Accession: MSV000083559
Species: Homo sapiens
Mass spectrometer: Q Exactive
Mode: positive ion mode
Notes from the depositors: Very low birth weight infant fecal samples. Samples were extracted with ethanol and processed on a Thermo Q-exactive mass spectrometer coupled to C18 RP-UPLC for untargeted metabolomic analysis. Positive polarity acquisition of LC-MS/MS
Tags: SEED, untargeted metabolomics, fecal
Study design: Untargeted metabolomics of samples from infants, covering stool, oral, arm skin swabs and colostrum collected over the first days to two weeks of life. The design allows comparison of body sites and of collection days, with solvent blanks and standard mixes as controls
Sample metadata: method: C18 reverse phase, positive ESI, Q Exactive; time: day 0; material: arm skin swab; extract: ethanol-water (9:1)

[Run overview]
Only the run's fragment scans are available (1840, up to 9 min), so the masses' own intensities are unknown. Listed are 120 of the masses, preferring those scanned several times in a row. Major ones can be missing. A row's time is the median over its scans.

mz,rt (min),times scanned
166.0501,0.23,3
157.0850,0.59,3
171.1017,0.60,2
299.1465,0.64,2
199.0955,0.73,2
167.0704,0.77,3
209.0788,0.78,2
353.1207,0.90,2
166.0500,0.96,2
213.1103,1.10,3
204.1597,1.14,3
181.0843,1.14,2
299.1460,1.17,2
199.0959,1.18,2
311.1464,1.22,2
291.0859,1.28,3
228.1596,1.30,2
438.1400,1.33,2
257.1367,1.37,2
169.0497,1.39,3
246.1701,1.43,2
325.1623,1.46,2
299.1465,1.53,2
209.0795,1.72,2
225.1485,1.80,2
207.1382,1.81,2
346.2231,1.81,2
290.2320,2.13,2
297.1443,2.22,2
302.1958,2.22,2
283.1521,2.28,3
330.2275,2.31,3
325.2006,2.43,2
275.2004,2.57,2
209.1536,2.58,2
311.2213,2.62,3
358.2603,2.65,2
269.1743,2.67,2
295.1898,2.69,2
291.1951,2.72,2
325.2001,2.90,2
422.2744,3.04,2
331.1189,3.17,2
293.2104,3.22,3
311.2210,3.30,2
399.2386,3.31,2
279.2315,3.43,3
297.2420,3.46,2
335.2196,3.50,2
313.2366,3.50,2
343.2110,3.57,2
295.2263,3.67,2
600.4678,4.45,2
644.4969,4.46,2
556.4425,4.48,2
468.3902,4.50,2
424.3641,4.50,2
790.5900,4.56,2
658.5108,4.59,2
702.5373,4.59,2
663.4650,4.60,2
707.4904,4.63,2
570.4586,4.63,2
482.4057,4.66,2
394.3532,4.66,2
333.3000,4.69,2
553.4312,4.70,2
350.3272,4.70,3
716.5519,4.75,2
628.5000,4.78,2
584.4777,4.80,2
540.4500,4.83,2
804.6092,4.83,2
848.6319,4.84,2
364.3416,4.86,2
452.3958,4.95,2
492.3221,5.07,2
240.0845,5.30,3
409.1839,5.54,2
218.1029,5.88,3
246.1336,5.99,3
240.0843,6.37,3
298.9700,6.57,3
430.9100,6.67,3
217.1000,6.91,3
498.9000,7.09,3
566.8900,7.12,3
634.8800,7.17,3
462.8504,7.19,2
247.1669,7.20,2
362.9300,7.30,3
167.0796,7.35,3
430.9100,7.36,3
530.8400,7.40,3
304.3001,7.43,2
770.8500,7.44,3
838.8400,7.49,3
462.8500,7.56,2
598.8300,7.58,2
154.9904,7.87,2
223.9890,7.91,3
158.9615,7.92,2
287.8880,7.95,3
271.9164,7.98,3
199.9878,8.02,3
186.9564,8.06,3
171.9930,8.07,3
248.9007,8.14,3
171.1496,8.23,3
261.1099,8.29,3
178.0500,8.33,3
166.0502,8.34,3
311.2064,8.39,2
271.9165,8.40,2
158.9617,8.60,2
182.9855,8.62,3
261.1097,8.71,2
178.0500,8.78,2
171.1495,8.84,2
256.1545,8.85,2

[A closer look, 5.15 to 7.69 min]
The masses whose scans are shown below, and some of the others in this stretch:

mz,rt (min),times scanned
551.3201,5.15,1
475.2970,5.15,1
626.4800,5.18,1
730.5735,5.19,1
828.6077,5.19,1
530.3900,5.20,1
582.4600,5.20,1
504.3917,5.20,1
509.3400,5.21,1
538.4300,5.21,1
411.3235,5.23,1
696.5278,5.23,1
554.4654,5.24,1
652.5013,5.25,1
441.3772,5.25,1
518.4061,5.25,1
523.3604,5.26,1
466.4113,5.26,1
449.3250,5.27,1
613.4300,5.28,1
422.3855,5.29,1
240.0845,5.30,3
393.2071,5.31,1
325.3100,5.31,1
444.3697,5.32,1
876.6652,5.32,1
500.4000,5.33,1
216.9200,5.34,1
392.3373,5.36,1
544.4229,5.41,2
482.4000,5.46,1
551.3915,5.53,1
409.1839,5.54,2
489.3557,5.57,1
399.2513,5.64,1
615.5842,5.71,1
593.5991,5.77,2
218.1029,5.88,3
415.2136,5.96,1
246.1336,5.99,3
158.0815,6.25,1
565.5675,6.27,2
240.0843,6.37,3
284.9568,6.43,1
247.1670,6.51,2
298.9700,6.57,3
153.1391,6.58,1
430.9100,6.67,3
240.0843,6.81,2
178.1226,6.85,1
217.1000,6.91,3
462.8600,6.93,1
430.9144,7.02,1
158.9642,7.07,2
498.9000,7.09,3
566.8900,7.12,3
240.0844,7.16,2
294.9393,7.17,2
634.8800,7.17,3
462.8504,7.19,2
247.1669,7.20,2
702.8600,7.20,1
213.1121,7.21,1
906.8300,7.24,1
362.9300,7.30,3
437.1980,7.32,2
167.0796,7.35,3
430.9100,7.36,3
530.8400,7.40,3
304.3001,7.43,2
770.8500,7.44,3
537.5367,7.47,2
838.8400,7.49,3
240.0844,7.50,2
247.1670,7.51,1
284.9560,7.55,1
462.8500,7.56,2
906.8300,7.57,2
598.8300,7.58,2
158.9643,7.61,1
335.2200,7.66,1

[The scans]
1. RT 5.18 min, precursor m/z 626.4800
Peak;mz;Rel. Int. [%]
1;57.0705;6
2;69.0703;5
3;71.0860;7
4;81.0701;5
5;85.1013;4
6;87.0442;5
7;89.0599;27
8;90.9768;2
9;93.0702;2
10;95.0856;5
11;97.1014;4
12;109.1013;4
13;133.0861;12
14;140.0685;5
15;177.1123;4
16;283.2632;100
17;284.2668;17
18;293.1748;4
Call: Likely CCCCCCCCCCCCCCCC(=O)OCCOCCOCCOCCOCCOCCOCCOCCO or a close isomer (C32H64O10, [M+NH4]+). (p = 0.75). Class: Fatty Acyls.
Peak formulas, by exact mass: 57.0705: C4H9+; 69.0703: C5H9+; 71.0860: C5H11+; 81.0701: C6H9+; 87.0442: C4H7O2+; 89.0599: C4H9O2+; 95.0856: C7H11+; 133.0861: C6H13O3+; 177.1123: C8H17O4+; 283.2632: C18H35O2+; 293.1748: C17H25O4+

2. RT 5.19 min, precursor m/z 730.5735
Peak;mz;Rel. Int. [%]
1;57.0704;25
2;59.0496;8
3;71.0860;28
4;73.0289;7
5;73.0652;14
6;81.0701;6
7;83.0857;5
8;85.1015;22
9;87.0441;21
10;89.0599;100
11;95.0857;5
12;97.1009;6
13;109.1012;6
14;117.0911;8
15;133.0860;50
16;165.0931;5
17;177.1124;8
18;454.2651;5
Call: Ion formula probably C37H80NO12+. (p = 0.58).
Chance of each structure for C37H76O12 [M+NH4]+: 50% CCCCCCCCCCCCCCCOCCOCCOCCOCCOCCOCCOCCOCCOCCOCCOCCO; 50% something else
Peak formulas, by exact mass: 57.0704: C4H9+; 59.0496: C3H7O+; 71.0860: C5H11+; 73.0289: C3H5O2+; 73.0652: C4H9O+; 81.0701: C6H9+; 83.0857: C6H11+; 85.1015: C6H13+; 87.0441: C4H7O2+; 89.0599: C4H9O2+; 95.0857: C7H11+; 97.1009: C7H13+; 109.1012: C8H13+; 117.0911: C6H13O2+; 133.0860: C6H13O3+; 177.1124: C8H17O4+

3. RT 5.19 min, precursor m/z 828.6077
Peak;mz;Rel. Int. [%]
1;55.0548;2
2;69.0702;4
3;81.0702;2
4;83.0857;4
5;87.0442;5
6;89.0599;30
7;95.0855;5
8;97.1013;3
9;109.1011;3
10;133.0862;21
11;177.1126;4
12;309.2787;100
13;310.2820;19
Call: [M+NH4]+ of C42H82O14; a weak lead is CCCCCCCCC=CCCCCCCCC(=O)OCCOCCOCCOCCOCCOCCOCCOCCOCCOCCOCCOCCO or something close to it. (p = 0.69).
Peak formulas, by exact mass: 69.0702: C5H9+; 87.0442: C4H7O2+; 89.0599: C4H9O2+; 95.0855: C7H11+; 133.0862: C6H13O3+; 177.1126: C8H17O4+; 309.2787: C20H37O2+

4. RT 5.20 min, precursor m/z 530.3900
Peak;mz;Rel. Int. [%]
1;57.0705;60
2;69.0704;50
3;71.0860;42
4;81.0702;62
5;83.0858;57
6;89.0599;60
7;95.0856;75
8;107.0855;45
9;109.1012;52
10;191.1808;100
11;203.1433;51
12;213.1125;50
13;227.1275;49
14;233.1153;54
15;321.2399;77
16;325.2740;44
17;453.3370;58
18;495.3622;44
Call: Low-mass fragments fit 109.1012 C8H13+, 107.0855 C8H11+, 95.0856 C7H11+, 89.0599 C4H9O2+, 83.0858 C6H11+, 81.0702 C6H9+, 71.0860 C5H11+, 69.0704 C5H9+, 57.0705 C4H9+.

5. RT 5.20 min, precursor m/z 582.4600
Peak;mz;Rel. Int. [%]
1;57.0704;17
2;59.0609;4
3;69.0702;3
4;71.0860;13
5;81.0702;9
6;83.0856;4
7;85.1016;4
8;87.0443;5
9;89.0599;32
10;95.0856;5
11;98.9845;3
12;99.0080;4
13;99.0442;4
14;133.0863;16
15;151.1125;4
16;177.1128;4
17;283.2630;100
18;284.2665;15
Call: [M+NH4]+ of C30H60O9; a weak lead is CCCCCCCCCCCCCCCC(=O)OCCOCCOCCOCCOCCOCCOCCO or something close to it. (p = 0.70).
Peak formulas, by exact mass: 57.0704: C4H9+; 71.0860: C5H11+; 81.0702: C6H9+; 85.1016: C6H13+; 87.0443: C4H7O2+; 89.0599: C4H9O2+; 95.0856: C7H11+; 99.0080: C4H3O3+; 133.0863: C6H13O3+; 283.2630: C18H35O2+

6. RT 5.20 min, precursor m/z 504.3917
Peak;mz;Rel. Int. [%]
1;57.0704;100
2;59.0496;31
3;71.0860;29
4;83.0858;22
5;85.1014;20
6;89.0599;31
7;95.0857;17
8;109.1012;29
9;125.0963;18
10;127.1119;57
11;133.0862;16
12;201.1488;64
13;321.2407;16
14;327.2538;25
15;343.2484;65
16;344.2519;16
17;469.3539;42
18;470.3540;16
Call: Ion formula probably C27H54NO7+.
Peak formulas, by exact mass: 57.0704: C4H9+; 59.0496: C3H7O+; 71.0860: C5H11+; 83.0858: C6H11+; 85.1014: C6H13+; 95.0857: C7H11+; 109.1012: C8H13+; 125.0963: C8H13O+; 127.1119: C8H15O+; 201.1488: C11H21O3+; 327.2538: C19H35O4+; 343.2484: C19H35O5+; 469.3539: C27H49O6+

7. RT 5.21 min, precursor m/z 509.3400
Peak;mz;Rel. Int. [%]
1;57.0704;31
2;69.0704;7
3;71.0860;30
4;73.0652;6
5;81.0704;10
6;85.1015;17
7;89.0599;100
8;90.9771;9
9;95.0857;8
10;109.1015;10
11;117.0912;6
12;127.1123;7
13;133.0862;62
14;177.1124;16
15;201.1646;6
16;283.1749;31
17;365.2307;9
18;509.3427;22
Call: Low-mass fragments fit 133.0862 C6H13O3+, 127.1123 C8H15O+, 117.0912 C6H13O2+, 109.1015 C8H13+, 95.0857 C7H11+, 89.0599 C4H9O2+, 85.1015 C6H13+, 81.0704 C6H9+, 73.0652 C4H9O+, 71.0860 C5H11+, 69.0704 C5H9+, 57.0704 C4H9+.

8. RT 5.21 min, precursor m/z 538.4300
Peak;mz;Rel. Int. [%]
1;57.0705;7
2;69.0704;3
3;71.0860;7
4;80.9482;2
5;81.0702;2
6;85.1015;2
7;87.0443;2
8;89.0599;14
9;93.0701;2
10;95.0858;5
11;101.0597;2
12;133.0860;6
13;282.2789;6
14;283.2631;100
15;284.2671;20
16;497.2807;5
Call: [M+NH4]+ of C28H56O8; a weak lead is CCCCCCCCCCCCCCCC(=O)OCCOCCOCCOCCOCCOCCO or something close to it. (p = 0.59).
Peak formulas, by exact mass: 57.0705: C4H9+; 71.0860: C5H11+; 95.0858: C7H11+; 282.2789: C18H36NO+; 283.2631: C18H35O2+

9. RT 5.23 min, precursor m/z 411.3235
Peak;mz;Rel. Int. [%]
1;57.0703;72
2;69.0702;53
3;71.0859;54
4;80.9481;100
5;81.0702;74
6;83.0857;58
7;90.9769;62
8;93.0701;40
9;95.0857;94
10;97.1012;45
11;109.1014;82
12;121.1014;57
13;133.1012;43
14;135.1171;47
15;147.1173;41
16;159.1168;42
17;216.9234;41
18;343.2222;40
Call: Ion formula probably C28H43O2+. A better scan would help confirm this. (p = 0.86).
Peak formulas, by exact mass: 57.0703: C4H9+; 69.0702: C5H9+; 71.0859: C5H11+; 81.0702: C6H9+; 83.0857: C6H11+; 93.0701: C7H9+; 95.0857: C7H11+; 97.1012: C7H13+; 109.1014: C8H13+; 121.1014: C9H13+; 133.1012: C10H13+; 135.1171: C10H15+; 147.1173: C11H15+; 159.1168: C12H15+

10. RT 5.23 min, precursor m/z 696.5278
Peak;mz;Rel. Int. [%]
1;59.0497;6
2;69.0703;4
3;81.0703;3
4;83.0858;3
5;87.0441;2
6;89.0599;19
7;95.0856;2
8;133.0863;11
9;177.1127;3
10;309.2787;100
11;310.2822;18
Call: [M+NH4]+ of C36H70O11; a weak lead is CCCCCCCCC=CCCCCCCCC(=O)OCCOCCOCCOCCOCCOCCOCCOCCOCCO or something close to it. (p = 0.65). Class: Fatty Acyls.
Peak formulas, by exact mass: 59.0497: C3H7O+; 89.0599: C4H9O2+; 133.0863: C6H13O3+; 309.2787: C20H37O2+

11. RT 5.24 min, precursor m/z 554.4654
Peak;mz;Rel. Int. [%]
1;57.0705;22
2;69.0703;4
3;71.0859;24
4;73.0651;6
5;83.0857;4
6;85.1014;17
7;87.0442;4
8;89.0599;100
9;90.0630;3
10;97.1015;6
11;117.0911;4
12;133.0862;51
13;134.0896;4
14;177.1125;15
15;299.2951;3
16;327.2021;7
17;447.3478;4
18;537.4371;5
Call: [M+NH4]+ of C29H60O8; a weak lead is CCCCCCCCCCCCCCCOCCOCCOCCOCCOCCOCCOCCO or something close to it. (p = 0.65). Class: Organooxygen compounds.
Peak formulas, by exact mass: 57.0705: C4H9+; 71.0859: C5H11+; 73.0651: C4H9O+; 83.0857: C6H11+; 85.1014: C6H13+; 97.1015: C7H13+; 117.0911: C6H13O2+; 327.2021: C14H31O8+; 537.4371: C29H61O8+

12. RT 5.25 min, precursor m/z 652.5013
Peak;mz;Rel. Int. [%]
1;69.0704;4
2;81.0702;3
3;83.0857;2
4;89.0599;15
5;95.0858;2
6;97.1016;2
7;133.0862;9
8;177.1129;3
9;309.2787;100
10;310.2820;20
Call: [M+NH4]+ of C34H66O10; a weak lead is CCCCCCCCC=CCCCCCCCC(=O)OCCOCCOCCOCCOCCOCCOCCOCCO or something close to it. (p = 0.59). Class: Fatty Acyls.
Peak formulas, by exact mass: 309.2787: C20H37O2+

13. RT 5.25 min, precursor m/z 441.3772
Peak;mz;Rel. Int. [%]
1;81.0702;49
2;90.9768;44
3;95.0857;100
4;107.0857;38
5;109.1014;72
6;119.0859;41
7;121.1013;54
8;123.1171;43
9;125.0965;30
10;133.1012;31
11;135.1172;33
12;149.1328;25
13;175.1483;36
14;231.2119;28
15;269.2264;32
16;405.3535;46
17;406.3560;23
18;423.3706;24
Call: Low-mass fragments fit 149.1328 C11H17+, 135.1172 C10H15+, 133.1012 C10H13+, 125.0965 C8H13O+, 123.1171 C9H15+, 121.1013 C9H13+, 119.0859 C9H11+, 109.1014 C8H13+, 107.0857 C8H11+, 95.0857 C7H11+, 81.0702 C6H9+.

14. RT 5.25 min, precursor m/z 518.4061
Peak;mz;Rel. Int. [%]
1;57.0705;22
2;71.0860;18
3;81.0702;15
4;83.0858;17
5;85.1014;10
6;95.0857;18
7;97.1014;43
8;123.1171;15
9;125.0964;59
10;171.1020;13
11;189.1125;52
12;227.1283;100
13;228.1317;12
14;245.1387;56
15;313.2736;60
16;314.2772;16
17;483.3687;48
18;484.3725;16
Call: Ion formula probably C28H56NO7+.
Peak formulas, by exact mass: 57.0705: C4H9+; 71.0860: C5H11+; 81.0702: C6H9+; 83.0858: C6H11+; 85.1014: C6H13+; 95.0857: C7H11+; 97.1014: C7H13+; 123.1171: C9H15+; 125.0964: C8H13O+; 171.1020: C9H15O3+; 189.1125: C9H17O4+; 227.1283: C12H19O4+; 245.1387: C12H21O5+; 313.2736: C19H37O3+; 483.3687: C28H51O6+

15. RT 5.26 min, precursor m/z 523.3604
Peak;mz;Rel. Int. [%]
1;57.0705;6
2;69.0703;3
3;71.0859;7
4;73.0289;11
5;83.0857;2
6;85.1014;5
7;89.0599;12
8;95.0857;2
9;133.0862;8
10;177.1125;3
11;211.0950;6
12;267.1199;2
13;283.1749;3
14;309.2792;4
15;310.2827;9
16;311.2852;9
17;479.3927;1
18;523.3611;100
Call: Ion formula probably C28H52NaO7+.
Peak formulas, by exact mass: 57.0705: C4H9+; 69.0703: C5H9+; 71.0859: C5H11+; 73.0289: C3H5O2+; 83.0857: C6H11+; 85.1014: C6H13+; 95.0857: C7H11+; 211.0950: C9H16NaO4+; 267.1199: C12H20NaO5+; 283.1749: C12H27O7+; 309.2792: C20H37O2+; 523.3611: precursor

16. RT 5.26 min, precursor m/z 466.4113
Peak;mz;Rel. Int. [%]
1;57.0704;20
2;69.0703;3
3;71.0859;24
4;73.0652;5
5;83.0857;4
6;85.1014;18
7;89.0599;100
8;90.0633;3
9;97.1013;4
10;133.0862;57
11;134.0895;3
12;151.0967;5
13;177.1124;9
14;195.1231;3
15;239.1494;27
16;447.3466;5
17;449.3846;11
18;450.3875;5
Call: [M+NH4]+ of C25H52O6; a weak lead is CCCCCCCCCCCCCCCOCCOCCOCCOCCOCCO or something close to it. (p = 0.55). Class: Organooxygen compounds.
Peak formulas, by exact mass: 57.0704: C4H9+; 71.0859: C5H11+; 73.0652: C4H9O+; 83.0857: C6H11+; 85.1014: C6H13+; 97.1013: C7H13+; 151.0967: C6H15O4+; 239.1494: C10H23O6+; 449.3846: C25H53O6+

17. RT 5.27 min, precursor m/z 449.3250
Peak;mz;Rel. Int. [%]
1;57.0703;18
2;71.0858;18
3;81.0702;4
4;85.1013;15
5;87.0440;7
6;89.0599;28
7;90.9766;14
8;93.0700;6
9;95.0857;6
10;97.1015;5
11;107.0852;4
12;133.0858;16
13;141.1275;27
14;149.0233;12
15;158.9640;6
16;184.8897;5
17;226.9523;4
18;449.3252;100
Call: Ion formula probably C25H46NaO5+. (p = 0.59).
Peak formulas, by exact mass: 57.0703: C4H9+; 71.0858: C5H11+; 81.0702: C6H9+; 85.1013: C6H13+; 87.0440: C4H7O2+; 93.0700: C7H9+; 95.0857: C7H11+; 97.1015: C7H13+; 107.0852: C8H11+; 141.1275: C9H17O+; 449.3252: precursor

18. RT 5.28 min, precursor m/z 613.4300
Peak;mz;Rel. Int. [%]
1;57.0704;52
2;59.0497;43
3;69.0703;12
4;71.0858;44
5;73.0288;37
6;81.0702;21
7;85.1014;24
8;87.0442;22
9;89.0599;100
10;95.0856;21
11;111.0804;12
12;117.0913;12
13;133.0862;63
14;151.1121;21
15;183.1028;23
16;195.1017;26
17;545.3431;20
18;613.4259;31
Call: Formula candidates: C34H61O9+, score 0.61. If right, neutral C34H60O9, [M+H]+. Under C34H61O9+: assigned ions: 195.1017 C11H15O3+, 183.1028 C10H15O3+, 151.1121 C10H15O+, 117.0913 C6H13O2+, 111.0804 C7H11O+, 95.0856 C7H11+, 87.0442 C4H7O2+, 85.1014 C6H13+, 81.0702 C6H9+, 73.0288 C3H5O2+, 71.0858 C5H11+, 69.0703 C5H9+, 59.0497 C3H7O+, 57.0704 C4H9+.

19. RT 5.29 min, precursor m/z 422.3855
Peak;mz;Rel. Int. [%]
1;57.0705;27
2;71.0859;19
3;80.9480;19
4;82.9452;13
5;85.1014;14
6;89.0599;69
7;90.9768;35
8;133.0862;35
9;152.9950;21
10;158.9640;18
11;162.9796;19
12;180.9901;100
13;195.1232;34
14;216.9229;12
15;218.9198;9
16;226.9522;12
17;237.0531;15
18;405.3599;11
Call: Ion formula C23H52NO5+; adduct and structure open. A better scan would help confirm this. Some main peaks are unassigned, so the spectrum may be mixed.

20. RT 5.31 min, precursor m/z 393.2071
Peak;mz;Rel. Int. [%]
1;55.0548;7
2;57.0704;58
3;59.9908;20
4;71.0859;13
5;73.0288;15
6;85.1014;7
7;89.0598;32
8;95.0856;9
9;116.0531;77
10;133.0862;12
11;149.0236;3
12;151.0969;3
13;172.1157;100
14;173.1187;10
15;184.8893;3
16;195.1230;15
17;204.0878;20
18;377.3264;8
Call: Ion formula probably C16H34NaO9+. This ion alone may not settle the call. Some main peaks are unassigned, so the spectrum may be mixed.

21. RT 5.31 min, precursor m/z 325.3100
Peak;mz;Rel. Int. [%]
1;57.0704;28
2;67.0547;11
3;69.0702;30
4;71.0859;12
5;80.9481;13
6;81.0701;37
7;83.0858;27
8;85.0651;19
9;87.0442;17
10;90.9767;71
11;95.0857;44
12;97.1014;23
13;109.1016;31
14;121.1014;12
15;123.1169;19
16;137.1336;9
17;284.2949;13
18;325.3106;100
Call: Ion formula C21H41O2+; adduct and structure open. (p = 1.00). Class: Fatty Acyls.
Peak formulas, by exact mass: 57.0704: C4H9+; 67.0547: C5H7+; 69.0702: C5H9+; 71.0859: C5H11+; 81.0701: C6H9+; 83.0858: C6H11+; 85.0651: C5H9O+; 87.0442: C4H7O2+; 95.0857: C7H11+; 97.1014: C7H13+; 109.1016: C8H13+; 121.1014: C9H13+; 123.1169: C9H15+; 137.1336: C10H17+; 325.3106: precursor

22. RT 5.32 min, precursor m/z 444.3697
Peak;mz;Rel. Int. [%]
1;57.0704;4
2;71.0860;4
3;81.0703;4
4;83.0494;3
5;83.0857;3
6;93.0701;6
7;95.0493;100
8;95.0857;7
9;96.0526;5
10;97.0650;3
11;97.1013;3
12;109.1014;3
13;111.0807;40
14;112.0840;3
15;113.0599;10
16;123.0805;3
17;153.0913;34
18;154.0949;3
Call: Ion formula probably C25H50NO5+. (p = 0.69).
Peak formulas, by exact mass: 93.0701: C7H9+; 95.0493: C6H7O+; 95.0857: C7H11+; 111.0807: C7H11O+; 113.0599: C6H9O2+; 153.0913: C9H13O2+

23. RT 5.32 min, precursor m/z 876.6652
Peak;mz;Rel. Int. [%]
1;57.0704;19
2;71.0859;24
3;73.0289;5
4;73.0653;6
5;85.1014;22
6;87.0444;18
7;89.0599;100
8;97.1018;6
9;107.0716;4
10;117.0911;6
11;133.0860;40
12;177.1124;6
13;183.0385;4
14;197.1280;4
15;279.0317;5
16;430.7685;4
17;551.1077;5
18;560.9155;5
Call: [M+NH4]+ of C44H90O15; a weak lead is CCCCCCCCCCCCCCCCOCCOCCOCCOCCOCCOCCOCCOCCOCCOCCOCCOCCOCCOCCO or something close to it. (p = 0.59). Class: Organooxygen compounds.
Peak formulas, by exact mass: 57.0704: C4H9+; 71.0859: C5H11+; 73.0289: C3H5O2+; 73.0653: C4H9O+; 85.1014: C6H13+; 87.0444: C4H7O2+; 89.0599: C4H9O2+; 97.1018: C7H13+; 117.0911: C6H13O2+; 133.0860: C6H13O3+; 177.1124: C8H17O4+

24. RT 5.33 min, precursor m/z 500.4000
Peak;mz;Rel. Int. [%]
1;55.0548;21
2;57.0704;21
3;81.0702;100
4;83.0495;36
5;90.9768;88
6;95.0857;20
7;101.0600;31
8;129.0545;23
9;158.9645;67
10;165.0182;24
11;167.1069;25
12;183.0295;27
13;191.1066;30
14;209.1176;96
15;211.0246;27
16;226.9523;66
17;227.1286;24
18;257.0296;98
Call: Low-mass fragments fit 101.0600 C5H9O2+, 95.0857 C7H11+, 83.0495 C5H7O+, 81.0702 C6H9+, 57.0704 C4H9+, 55.0548 C4H7+.

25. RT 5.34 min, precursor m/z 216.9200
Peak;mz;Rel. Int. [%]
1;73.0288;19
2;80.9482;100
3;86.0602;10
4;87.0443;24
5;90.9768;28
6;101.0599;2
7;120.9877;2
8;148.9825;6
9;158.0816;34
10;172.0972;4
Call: Unknown.

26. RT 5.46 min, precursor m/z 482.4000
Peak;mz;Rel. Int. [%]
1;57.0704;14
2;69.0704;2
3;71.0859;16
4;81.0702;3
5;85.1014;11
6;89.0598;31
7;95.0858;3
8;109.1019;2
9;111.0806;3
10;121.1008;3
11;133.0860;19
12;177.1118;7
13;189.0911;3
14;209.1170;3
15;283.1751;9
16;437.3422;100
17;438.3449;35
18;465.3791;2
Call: Ion formula C32H52NO2+; adduct and structure open. This ion alone may not settle the call. (p = 0.94).
Peak formulas, by exact mass: 57.0704: C4H9+; 71.0859: C5H11+; 85.1014: C6H13+; 437.3422: C30H45O2+

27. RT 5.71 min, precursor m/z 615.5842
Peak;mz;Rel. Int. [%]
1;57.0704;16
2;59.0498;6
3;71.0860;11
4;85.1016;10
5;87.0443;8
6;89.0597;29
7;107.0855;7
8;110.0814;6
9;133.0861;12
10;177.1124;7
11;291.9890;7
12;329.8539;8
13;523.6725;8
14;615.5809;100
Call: Ion formula probably C40H75N2O2+. This ion alone may not settle the call. (p = 0.53).
Peak formulas, by exact mass: 57.0704: C4H9+; 59.0498: C3H7O+; 71.0860: C5H11+; 85.1016: C6H13+; 87.0443: C4H7O2+; 107.0855: C8H11+; 615.5809: precursor

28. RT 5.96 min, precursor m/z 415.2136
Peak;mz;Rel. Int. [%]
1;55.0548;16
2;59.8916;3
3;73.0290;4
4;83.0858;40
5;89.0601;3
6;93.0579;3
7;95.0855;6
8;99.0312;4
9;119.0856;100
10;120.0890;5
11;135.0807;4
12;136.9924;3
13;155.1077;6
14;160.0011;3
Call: Ion formula probably C24H31O6+. A better scan would help confirm this. (p = 0.85).
Chance of each structure for C24H30O6 [M+H]+: 10% Austinoneol, C=C1C2(C)CC3=C(C)C4(C=CC(=O)OC4(C)C)CCC3(C)C1(C(=O)OC)C(=O)C2O; 3% Dimethyldibenzylidene sorbitol, Cc1ccc(C2OC3COC(c4ccc(C)c(C)c4)OC3C(C(O)CO)O2)cc1C; 87% something else
Peak formulas, by exact mass: 55.0548: C4H7+; 73.0290: C3H5O2+; 83.0858: C6H11+; 95.0855: C7H11+; 119.0856: C9H11+; 135.0807: C9H11O+; 155.1077: C9H15O2+

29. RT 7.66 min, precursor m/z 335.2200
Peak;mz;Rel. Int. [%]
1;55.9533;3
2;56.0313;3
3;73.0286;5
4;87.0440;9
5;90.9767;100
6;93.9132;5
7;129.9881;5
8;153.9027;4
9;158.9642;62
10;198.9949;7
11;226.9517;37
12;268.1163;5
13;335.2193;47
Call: Low-mass fragments fit 87.0440 C4H7O2+, 73.0286 C3H5O2+.

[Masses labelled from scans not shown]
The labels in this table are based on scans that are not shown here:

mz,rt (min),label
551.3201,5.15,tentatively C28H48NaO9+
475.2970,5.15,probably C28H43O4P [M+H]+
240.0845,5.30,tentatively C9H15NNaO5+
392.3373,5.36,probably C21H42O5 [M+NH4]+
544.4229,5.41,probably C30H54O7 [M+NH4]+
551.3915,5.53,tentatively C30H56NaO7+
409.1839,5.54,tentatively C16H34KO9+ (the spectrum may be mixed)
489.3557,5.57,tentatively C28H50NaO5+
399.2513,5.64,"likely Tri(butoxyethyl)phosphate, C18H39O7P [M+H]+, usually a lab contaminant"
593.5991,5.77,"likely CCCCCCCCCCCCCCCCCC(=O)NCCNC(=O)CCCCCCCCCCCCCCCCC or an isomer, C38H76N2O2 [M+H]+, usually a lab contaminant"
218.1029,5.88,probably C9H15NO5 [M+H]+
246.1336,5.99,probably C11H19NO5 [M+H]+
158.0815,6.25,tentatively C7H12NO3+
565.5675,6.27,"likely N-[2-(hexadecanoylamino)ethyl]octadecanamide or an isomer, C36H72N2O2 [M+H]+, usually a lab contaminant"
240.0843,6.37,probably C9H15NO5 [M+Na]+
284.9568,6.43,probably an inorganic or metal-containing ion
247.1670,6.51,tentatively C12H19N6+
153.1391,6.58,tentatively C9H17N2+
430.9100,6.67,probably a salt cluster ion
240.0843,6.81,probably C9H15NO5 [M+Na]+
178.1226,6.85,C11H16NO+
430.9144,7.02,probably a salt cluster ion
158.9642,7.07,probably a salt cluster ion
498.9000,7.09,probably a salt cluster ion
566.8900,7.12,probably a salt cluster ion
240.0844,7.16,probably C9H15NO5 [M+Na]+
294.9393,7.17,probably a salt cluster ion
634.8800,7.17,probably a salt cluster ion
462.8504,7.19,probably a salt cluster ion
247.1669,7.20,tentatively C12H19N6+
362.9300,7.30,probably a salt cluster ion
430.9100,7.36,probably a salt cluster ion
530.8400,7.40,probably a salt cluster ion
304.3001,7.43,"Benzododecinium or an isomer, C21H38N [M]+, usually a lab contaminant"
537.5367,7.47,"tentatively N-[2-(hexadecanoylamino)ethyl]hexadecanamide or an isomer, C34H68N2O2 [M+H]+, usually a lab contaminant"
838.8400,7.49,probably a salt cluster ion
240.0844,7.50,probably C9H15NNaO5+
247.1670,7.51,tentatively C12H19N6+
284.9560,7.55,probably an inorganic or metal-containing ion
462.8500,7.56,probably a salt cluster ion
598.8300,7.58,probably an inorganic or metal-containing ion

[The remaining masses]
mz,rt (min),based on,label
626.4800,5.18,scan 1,"likely CCCCCCCCCCCCCCCC(=O)OCCOCCOCCOCCOCCOCCOCCOCCO or an isomer, C32H64O10 [M+NH4]+, usually a lab contaminant"
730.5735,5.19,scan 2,tentatively C37H80NO12+
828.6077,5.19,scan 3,"tentatively CCCCCCCCC=CCCCCCCCC(=O)OCCOCCOCCOCCOCCOCCOCCOCCOCCOCCOCCOCCO or an isomer, C42H82O14 [M+NH4]+, usually a lab contaminant"
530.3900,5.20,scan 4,unlabelled
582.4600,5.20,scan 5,"tentatively CCCCCCCCCCCCCCCC(=O)OCCOCCOCCOCCOCCOCCOCCO or an isomer, C30H60O9 [M+NH4]+, usually a lab contaminant"
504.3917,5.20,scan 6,tentatively C27H54NO7+
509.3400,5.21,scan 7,unlabelled
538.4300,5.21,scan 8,"tentatively CCCCCCCCCCCCCCCC(=O)OCCOCCOCCOCCOCCOCCO or an isomer, C28H56O8 [M+NH4]+, usually a lab contaminant"
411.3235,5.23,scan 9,tentatively C28H43O2+
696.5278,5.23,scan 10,"tentatively CCCCCCCCC=CCCCCCCCC(=O)OCCOCCOCCOCCOCCOCCOCCOCCOCCO or an isomer, C36H70O11 [M+NH4]+, usually a lab contaminant"
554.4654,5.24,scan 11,"tentatively CCCCCCCCCCCCCCCOCCOCCOCCOCCOCCOCCOCCO or an isomer, C29H60O8 [M+NH4]+, usually a lab contaminant"
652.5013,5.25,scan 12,"tentatively CCCCCCCCC=CCCCCCCCC(=O)OCCOCCOCCOCCOCCOCCOCCOCCO or an isomer, C34H66O10 [M+NH4]+, usually a lab contaminant"
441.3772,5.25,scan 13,unlabelled
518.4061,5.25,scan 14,tentatively C28H56NO7+
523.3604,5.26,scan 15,tentatively C28H52NaO7+
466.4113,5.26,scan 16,"tentatively CCCCCCCCCCCCCCCOCCOCCOCCOCCOCCO or an isomer, C25H52O6 [M+NH4]+, usually a lab contaminant"
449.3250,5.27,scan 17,tentatively C25H46NaO5+
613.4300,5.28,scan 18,unlabelled
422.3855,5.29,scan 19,probably C23H52NO5+ (the spectrum may be mixed)
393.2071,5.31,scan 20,tentatively C16H34NaO9+ (the spectrum may be mixed)
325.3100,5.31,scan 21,C21H41O2+
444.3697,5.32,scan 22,tentatively C25H50NO5+
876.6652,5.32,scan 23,"tentatively CCCCCCCCCCCCCCCCOCCOCCOCCOCCOCCOCCOCCOCCOCCOCCOCCOCCOCCOCCO or an isomer, C44H90O15 [M+NH4]+, usually a lab contaminant"
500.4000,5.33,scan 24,unlabelled
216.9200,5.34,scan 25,unlabelled
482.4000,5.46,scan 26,probably C32H52NO2+
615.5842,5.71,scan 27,tentatively C40H75N2O2+
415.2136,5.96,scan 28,tentatively C24H31O6+
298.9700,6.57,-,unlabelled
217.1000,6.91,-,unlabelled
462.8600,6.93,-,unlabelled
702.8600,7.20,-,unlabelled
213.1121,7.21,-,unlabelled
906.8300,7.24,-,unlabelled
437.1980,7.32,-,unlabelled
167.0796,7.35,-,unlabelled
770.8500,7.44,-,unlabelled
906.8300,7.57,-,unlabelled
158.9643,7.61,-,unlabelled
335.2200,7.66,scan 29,unlabelled